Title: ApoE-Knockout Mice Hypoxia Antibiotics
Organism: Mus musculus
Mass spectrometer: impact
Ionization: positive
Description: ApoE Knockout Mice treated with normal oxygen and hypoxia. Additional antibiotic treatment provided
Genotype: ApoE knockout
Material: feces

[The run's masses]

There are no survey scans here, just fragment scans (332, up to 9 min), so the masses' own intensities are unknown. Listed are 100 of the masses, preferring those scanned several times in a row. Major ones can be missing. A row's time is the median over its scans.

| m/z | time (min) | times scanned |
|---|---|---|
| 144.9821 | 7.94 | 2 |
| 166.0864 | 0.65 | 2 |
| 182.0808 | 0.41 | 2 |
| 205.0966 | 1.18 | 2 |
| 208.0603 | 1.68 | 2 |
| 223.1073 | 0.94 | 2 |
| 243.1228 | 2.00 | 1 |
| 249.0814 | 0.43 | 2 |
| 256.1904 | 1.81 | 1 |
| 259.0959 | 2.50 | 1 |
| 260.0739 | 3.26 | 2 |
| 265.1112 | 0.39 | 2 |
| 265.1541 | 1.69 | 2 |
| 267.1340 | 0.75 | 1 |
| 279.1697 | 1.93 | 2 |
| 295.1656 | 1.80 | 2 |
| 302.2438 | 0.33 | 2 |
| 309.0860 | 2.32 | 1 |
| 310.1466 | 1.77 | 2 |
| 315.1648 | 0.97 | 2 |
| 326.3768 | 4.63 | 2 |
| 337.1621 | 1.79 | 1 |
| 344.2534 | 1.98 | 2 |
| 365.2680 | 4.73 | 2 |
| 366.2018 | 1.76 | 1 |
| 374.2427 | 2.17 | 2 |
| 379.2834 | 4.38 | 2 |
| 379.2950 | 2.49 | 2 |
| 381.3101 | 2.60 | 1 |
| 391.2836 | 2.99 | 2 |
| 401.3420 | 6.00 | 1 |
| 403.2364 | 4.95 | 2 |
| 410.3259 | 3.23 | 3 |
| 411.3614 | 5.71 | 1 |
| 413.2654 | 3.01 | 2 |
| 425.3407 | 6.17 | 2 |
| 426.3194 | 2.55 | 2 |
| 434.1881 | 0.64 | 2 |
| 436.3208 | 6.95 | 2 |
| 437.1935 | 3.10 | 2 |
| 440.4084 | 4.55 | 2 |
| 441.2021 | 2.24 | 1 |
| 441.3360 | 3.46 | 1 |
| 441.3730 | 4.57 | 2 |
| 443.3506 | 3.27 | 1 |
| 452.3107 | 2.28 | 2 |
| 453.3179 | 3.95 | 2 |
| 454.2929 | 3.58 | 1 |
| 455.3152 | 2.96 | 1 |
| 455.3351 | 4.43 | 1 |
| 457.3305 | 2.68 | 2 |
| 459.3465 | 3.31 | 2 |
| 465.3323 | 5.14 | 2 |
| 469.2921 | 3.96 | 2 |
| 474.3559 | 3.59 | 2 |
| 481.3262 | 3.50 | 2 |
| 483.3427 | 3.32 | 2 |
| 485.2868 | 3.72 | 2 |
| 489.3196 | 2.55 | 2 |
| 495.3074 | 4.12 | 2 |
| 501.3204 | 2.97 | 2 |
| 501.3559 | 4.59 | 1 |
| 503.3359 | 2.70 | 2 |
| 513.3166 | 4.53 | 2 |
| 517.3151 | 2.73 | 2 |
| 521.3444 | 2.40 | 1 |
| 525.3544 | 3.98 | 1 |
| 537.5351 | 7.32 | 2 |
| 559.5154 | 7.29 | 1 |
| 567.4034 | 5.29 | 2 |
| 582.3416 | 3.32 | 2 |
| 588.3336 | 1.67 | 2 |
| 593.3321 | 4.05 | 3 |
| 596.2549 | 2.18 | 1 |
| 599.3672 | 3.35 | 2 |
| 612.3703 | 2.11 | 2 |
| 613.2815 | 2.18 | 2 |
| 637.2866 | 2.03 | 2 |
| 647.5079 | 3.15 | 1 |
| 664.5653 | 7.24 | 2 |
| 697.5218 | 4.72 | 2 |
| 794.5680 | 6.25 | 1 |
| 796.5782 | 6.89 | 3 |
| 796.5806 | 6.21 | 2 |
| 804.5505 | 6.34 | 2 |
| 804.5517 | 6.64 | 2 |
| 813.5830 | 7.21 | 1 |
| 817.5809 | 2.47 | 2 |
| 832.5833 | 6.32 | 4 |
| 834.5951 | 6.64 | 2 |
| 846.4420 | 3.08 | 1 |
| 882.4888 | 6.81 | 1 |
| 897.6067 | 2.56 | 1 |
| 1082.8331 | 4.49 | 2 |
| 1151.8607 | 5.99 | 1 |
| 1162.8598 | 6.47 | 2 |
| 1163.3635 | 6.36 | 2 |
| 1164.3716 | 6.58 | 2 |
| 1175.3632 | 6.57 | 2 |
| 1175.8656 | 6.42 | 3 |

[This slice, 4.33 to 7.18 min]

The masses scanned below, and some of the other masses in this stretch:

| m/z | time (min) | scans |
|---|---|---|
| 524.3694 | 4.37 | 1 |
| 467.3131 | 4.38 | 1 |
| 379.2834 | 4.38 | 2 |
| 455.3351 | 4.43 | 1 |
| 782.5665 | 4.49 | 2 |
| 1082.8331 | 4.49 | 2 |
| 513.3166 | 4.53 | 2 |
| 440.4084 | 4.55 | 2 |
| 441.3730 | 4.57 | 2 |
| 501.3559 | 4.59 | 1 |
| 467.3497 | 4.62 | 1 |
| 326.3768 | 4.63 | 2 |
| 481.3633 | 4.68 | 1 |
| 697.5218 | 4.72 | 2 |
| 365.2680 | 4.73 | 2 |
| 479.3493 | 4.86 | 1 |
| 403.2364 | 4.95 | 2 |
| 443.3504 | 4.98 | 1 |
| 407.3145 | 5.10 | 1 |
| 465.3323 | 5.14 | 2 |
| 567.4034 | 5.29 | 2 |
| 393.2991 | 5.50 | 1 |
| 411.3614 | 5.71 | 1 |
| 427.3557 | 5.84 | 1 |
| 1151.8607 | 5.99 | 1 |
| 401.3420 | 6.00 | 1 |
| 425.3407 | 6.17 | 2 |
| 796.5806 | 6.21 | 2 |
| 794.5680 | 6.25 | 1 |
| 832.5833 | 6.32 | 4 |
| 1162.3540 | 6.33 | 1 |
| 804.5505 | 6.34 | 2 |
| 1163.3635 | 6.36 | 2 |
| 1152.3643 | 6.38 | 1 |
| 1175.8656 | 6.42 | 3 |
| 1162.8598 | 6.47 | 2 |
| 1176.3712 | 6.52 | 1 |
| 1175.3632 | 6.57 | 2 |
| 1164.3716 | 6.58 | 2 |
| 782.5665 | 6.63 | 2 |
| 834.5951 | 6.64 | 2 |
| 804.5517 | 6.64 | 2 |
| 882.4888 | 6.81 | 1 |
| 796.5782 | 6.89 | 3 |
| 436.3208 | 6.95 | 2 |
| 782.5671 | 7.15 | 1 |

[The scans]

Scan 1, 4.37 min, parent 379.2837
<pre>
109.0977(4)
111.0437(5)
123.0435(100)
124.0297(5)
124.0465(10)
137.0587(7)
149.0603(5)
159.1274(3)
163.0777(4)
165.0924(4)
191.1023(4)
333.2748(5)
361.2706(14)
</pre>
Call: Composition C23H39O4+; not identified further. This scan alone may not settle the call. Confidence 0.91.
Assigned peaks:
- 111.0437: C6H7O2+
- 123.0435: C7H7O2+
- 137.0587: C8H9O2+
- 361.2706: C23H37O3+ (H2O lost)

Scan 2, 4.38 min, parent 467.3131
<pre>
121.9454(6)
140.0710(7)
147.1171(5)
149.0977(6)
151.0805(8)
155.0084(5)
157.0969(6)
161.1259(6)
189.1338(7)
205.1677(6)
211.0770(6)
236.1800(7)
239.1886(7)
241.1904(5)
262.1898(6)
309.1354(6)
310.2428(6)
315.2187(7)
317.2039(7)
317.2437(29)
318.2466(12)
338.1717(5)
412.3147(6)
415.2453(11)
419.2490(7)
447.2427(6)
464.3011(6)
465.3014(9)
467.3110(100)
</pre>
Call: Tentative composition C28H44NaO4+. Another ion of the same compound would help confirm this.

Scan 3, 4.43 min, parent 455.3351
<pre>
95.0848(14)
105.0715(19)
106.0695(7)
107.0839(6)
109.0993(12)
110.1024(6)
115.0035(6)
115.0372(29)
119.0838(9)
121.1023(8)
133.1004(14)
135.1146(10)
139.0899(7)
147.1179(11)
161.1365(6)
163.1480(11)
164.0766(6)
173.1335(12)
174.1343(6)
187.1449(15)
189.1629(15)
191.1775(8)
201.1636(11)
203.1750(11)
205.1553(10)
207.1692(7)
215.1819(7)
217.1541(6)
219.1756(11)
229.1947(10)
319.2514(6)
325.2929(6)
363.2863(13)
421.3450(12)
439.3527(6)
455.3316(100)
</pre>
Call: Composition C24H48NaO6+; not identified further. This scan alone may not settle the call.

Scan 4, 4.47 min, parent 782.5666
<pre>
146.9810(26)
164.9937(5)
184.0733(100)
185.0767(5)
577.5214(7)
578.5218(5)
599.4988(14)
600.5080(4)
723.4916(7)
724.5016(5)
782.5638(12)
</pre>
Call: Composition C42H82NNaO8P+; not identified further. Confidence 0.97. Likely class: Glycerophospholipids.
Assigned peaks:
- 146.9810: C2H5NaO4P+
- 723.4916: C39H73NaO8P+ (C3H9N lost)
- 782.5638: C42H82NNaO8P+ precursor

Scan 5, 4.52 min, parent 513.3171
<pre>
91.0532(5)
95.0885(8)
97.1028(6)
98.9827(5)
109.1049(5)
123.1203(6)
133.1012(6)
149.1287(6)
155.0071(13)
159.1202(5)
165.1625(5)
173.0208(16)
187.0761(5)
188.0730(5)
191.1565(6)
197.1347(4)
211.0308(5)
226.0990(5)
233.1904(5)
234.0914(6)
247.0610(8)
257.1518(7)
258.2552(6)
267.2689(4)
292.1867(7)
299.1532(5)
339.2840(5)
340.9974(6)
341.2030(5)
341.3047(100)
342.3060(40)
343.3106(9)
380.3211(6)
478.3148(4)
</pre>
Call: A weak lead: LPG 18:0, C24H49O9P, [M+H]+. Confidence 0.51.
Assigned peaks:
- 91.0532: C7H7+
- 133.1012: C10H13+
- 165.1625: C12H21+
- 173.0208: C3H10O6P+
- 233.1904: C16H25O+
- 257.1518: C17H21O2+
- 341.3047: C21H41O3+

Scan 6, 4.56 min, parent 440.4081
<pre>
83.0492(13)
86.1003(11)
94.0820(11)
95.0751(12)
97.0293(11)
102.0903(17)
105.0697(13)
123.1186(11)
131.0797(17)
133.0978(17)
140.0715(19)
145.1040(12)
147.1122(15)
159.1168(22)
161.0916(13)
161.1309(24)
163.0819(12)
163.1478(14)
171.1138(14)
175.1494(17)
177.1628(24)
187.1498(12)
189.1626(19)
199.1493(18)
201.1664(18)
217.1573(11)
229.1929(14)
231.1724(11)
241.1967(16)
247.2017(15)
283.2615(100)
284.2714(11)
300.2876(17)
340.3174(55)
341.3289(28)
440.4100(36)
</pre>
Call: C27H54NO3+; most likely C27H53NO3 as [M+H]+. No structure assigned. This scan alone may not settle the call. Confidence 0.77.
Ranked candidates for C27H53NO3 [M+H]+:
- CCCCCCCCCCCCCCCC(=O)OCCN1C(C)(C)CC(O)CC1(C)C (in silico) (0.15)
- other (0.85)
Assigned peaks:
- 83.0492: C5H7O+
- 102.0903: C5H12NO+
- 105.0697: C8H9+
- 159.1168: C12H15+
- 161.1309: C12H17+
- 163.1478: C12H19+
- 177.1628: C13H21+
- 189.1626: C14H21+
- 217.1573: C15H21O+
- 229.1929: C17H25+
- 231.1724: C16H23O+
- 283.2615: C18H35O2+
- 300.2876: C18H38NO2+
- 340.3174: C21H42NO2+
- 440.4100: C27H54NO3+ precursor

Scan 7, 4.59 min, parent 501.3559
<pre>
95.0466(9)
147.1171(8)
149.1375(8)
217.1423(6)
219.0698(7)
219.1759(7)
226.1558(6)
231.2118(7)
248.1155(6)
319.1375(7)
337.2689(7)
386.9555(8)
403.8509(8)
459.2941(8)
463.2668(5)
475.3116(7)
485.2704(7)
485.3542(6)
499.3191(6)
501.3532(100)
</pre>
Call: Tentative composition C29H50NaO5+. Another ion of the same compound would help confirm this.

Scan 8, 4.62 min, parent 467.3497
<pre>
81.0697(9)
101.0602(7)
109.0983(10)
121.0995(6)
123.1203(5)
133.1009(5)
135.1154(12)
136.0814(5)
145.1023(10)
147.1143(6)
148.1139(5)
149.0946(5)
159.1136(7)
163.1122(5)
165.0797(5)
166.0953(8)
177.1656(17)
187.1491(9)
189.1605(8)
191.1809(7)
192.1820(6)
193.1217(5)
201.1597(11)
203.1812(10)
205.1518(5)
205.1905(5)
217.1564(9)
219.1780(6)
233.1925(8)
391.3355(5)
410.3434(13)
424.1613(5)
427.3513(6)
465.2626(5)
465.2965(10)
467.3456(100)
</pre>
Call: Tentative composition C29H48NaO3+. Another ion of the same compound would help confirm this.

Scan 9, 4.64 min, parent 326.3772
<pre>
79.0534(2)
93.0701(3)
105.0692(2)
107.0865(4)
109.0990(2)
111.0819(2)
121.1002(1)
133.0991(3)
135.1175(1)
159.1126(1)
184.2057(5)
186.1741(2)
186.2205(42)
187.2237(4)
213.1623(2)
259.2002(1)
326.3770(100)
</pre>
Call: Tentatively Didecyl-dimethylammonium, CCCCCCCCCC[N+](C)(C)CCCCCCCCCC or a related isomer (C22H48N, [M]+). Confidence 0.56. Likely class: Organonitrogen compounds.
Assigned peaks:
- 184.2057: C12H26N+
- 186.2205: C12H28N+
- 326.3770: C22H48N+ precursor

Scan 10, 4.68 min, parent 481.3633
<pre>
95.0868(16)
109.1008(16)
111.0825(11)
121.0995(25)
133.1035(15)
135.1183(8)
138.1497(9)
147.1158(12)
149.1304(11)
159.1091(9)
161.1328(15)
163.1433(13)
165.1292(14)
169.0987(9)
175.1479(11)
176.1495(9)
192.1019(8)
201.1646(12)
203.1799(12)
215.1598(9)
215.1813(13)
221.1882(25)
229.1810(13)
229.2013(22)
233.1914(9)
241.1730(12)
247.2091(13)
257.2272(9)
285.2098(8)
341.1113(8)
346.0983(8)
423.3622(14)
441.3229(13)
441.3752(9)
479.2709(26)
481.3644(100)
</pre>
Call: Composition C30H50NaO3+; not identified further. This scan alone may not settle the call.

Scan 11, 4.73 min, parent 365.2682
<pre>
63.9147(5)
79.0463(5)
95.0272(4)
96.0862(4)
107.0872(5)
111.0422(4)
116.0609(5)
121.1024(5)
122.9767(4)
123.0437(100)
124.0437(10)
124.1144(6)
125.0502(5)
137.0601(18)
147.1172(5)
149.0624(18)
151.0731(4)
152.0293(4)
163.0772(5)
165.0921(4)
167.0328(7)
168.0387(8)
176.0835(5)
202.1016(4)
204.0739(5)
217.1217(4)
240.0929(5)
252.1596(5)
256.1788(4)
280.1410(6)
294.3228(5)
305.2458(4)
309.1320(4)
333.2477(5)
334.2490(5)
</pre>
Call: C22H37O4+; most likely C22H36O4 as [M+H]+. No structure assigned. Confidence 0.80.
Assigned peaks:
- 123.0437: C7H7O2+
- 147.1172: C11H15+
- 167.0328: C8H7O4+
- 305.2458: C20H33O2+ (C2H4O2 lost)

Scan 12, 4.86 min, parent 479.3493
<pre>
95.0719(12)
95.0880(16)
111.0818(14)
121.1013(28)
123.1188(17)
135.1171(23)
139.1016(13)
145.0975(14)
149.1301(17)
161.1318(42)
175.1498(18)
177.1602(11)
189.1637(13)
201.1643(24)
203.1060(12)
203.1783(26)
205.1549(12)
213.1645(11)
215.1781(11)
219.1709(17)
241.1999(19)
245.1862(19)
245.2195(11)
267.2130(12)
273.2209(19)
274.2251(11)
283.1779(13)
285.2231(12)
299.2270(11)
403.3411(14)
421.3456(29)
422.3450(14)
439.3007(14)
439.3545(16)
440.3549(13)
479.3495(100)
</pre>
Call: Tentative composition C30H48NaO3+. Confidence 0.55.
Assigned peaks:
- 121.1013: C9H13+
- 135.1171: C10H15+
- 161.1318: C12H17+
- 189.1637: C14H21+
- 203.1060: C13H15O2+
- 203.1783: C15H23+
- 205.1549: C12H22NaO+
- 215.1781: C16H23+
- 219.1709: C13H24NaO+
- 245.1862: C15H26NaO+
- 273.2209: C19H29O+
- 421.3456: C30H45O+
- 479.3495: C30H48NaO3+ precursor

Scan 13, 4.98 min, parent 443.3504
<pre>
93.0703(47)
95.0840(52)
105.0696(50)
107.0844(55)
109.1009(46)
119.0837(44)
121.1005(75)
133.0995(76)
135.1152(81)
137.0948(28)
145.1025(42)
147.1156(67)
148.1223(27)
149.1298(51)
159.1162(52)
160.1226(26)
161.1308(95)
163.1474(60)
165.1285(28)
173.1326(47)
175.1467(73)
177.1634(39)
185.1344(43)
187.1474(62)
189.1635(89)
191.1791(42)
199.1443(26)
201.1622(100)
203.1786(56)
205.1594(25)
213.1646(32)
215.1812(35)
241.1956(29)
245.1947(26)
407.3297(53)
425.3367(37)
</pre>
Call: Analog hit: Soyaspongenol C | CC1(C)C=CC2(C)CCC3(C)C(=CCC4C5(C)CCC(O)C(C)(CO)C5CCC43C)C2C1 | [M+H]+ | delta +1.9793 | +O -CH2. 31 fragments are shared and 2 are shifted. That gives C29H46O3 ([M+H]+). The link is tentative.
Assigned peaks:
- 93.0703: C7H9+
- 105.0696: C8H9+
- 107.0844: C8H11+
- 109.1009: C8H13+
- 121.1005: C9H13+
- 133.0995: C10H13+
- 137.0948: C9H13O+
- 147.1156: C11H15+
- 159.1162: C12H15+
- 161.1308: C12H17+
- 163.1474: C12H19+
- 173.1326: C13H17+
- 175.1467: C13H19+
- 177.1634: C13H21+
- 187.1474: C14H19+
- 189.1635: C14H21+
- 191.1791: C14H23+
- 201.1622: C15H21+
- 203.1786: C15H23+

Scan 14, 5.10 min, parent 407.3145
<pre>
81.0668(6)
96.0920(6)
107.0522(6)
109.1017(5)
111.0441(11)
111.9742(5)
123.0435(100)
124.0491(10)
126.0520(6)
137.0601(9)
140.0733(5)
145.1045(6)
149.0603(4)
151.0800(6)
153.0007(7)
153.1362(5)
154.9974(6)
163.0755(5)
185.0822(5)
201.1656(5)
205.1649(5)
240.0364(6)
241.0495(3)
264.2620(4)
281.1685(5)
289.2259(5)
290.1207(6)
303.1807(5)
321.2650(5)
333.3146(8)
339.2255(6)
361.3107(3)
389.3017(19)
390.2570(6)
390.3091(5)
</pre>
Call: C25H43O4+; most likely C25H42O4 as [M+H]+. No structure assigned. Confidence 0.79.
Assigned peaks:
- 109.1017: C8H13+
- 111.0441: C6H7O2+
- 123.0435: C7H7O2+
- 137.0601: C8H9O2+
- 163.0755: C10H11O2+
- 333.3146: C23H41O+ (C2H2O3 lost)
- 389.3017: C25H41O3+ (H2O lost)

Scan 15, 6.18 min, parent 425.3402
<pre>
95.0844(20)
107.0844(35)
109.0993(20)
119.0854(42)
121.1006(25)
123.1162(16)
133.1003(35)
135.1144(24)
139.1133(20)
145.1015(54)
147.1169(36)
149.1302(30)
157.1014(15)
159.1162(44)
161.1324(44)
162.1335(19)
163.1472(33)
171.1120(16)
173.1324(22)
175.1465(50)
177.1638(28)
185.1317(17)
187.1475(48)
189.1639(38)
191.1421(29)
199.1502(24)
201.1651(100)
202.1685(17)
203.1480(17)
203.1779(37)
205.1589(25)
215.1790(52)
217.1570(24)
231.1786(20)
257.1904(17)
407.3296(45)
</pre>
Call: Composition C29H45O2+; not identified further. Confidence 1.00.
Assigned peaks:
- 95.0844: C7H11+
- 107.0844: C8H11+
- 119.0854: C9H11+
- 121.1006: C9H13+
- 123.1162: C9H15+
- 133.1003: C10H13+
- 145.1015: C11H13+
- 147.1169: C11H15+
- 157.1014: C12H13+
- 159.1162: C12H15+
- 161.1324: C12H17+
- 163.1472: C12H19+
- 173.1324: C13H17+
- 175.1465: C13H19+
- 177.1638: C13H21+
- 185.1317: C14H17+
- 187.1475: C14H19+
- 189.1639: C14H21+
- 191.1421: C13H19O+
- 203.1779: C15H23+
- 205.1589: C14H21O+
- 215.1790: C16H23+
- 217.1570: C15H21O+
- 257.1904: C18H25O+
- 407.3296: C29H43O+ (H2O lost)

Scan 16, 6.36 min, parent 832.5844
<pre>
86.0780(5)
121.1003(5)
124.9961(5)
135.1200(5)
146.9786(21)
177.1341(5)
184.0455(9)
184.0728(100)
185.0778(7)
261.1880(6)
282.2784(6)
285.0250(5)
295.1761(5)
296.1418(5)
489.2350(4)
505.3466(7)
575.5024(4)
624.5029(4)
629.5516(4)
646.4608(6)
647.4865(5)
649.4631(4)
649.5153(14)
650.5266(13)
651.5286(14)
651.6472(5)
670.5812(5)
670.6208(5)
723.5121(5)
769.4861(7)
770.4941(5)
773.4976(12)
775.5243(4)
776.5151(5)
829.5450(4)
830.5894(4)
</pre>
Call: [M+H]+ of PC 40:7, C48H82NO8P. Confidence 0.94.
Assigned peaks:
- 121.1003: C9H13+
- 184.0728: C5H15NO4P+
- 282.2784: C18H36NO+
- 296.1418: C22H18N+
- 775.5243: C45H76O8P+ (C3H7N lost)
- 776.5151: C44H75NO8P+ (C4H8 lost)

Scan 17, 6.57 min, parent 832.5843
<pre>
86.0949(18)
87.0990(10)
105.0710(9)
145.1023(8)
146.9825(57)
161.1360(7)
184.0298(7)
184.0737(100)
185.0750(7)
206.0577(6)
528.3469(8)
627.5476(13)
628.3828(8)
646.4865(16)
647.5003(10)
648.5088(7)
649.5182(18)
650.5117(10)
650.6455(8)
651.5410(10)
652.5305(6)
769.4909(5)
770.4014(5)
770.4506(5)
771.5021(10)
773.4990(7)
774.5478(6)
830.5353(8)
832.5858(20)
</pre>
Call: [M+H]+ of PC 40:7, C48H82NO8P. Confidence 0.90.
Assigned peaks:
- 146.9825: C4H4O4P+
- 206.0577: C7H13NO4P+
- 649.5182: C43H69O4+
- 832.5858: C48H83NO8P+ precursor

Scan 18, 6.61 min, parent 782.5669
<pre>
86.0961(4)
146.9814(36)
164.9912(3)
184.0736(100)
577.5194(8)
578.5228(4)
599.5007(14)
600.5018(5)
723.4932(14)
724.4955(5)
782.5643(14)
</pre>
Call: Composition C42H82NNaO8P+; not identified further. Confidence 0.97. Likely class: Glycerophospholipids.
Assigned peaks:
- 146.9814: C2H5NaO4P+
- 723.4932: C39H73NaO8P+ (C3H9N lost)
- 782.5643: C42H82NNaO8P+ precursor

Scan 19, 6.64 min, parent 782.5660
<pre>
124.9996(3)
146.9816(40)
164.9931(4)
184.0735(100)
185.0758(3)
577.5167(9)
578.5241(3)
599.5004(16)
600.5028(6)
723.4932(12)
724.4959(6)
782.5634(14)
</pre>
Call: Composition C42H82NNaO8P+; not identified further. Confidence 0.97. Likely class: Glycerophospholipids.
Assigned peaks:
- 146.9816: C2H5NaO4P+
- 723.4932: C39H73NaO8P+ (C3H9N lost)
- 782.5634: C42H82NNaO8P+ precursor

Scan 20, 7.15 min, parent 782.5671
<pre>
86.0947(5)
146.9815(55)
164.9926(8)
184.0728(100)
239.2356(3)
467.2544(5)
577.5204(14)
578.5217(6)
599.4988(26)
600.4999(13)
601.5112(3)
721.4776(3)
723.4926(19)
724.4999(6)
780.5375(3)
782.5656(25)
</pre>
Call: Composition C42H82NNaO8P+; not identified further. Confidence 0.97. Likely class: Glycerophospholipids.
Assigned peaks:
- 146.9815: C2H5NaO4P+
- 164.9926: C2H7NaO5P+
- 723.4926: C39H73NaO8P+ (C3H9N lost)
- 782.5656: C42H82NNaO8P+ precursor

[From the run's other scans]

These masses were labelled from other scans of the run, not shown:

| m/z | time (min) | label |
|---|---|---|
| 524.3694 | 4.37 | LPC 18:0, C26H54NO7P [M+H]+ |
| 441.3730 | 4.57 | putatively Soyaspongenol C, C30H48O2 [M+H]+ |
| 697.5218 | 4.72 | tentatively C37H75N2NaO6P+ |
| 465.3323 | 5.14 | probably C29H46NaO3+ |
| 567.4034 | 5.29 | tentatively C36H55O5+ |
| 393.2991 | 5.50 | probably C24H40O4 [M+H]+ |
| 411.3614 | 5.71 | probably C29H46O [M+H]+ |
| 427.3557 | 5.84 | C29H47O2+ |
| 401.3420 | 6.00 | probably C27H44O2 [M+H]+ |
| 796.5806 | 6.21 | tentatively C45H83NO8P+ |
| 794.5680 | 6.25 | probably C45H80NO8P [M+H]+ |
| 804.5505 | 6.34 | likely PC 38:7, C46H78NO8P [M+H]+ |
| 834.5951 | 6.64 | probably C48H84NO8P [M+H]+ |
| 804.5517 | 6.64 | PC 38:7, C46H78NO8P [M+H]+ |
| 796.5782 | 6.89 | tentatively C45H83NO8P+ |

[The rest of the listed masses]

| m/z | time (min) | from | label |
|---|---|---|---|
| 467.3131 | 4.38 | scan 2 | tentatively C28H44NaO4+ |
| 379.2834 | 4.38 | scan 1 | probably C23H39O4+ |
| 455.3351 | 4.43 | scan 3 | probably C24H48NaO6+ |
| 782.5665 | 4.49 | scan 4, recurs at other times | C42H82NNaO8P+ (perhaps background, or a peak's tail) |
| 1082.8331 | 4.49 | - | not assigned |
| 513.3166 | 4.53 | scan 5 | tentatively LPG 18:0, C24H49O9P [M+H]+ |
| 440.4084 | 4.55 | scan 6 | probably C27H53NO3 [M+H]+ |
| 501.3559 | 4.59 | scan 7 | tentatively C29H50NaO5+ |
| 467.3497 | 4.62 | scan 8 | tentatively C29H48NaO3+ |
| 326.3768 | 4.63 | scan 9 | tentatively Didecyl-dimethylammonium or an isomer, C22H48N [M]+, usually a lab contaminant |
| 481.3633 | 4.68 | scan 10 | probably C30H50NaO3+ |
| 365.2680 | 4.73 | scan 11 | probably C22H36O4 [M+H]+ |
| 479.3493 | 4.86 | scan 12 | tentatively C30H48NaO3+ |
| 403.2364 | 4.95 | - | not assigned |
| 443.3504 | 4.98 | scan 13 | probably C29H46O3 [M+H]+ |
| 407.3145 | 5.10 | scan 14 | probably C25H42O4 [M+H]+ |
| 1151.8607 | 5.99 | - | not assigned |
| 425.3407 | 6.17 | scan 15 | C29H45O2+ |
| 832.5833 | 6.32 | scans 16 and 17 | PC 40:7, C48H82NO8P [M+H]+ |
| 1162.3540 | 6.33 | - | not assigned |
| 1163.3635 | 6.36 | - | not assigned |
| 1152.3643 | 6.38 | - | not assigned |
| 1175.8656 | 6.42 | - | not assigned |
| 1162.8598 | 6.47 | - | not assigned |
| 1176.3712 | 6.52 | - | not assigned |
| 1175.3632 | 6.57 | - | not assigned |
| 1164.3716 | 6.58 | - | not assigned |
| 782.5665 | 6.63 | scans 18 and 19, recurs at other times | C42H82NNaO8P+ (perhaps background, or a peak's tail) |
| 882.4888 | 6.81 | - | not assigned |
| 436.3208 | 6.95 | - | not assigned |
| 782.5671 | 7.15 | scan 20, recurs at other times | C42H82NNaO8P+ (perhaps background, or a peak's tail) |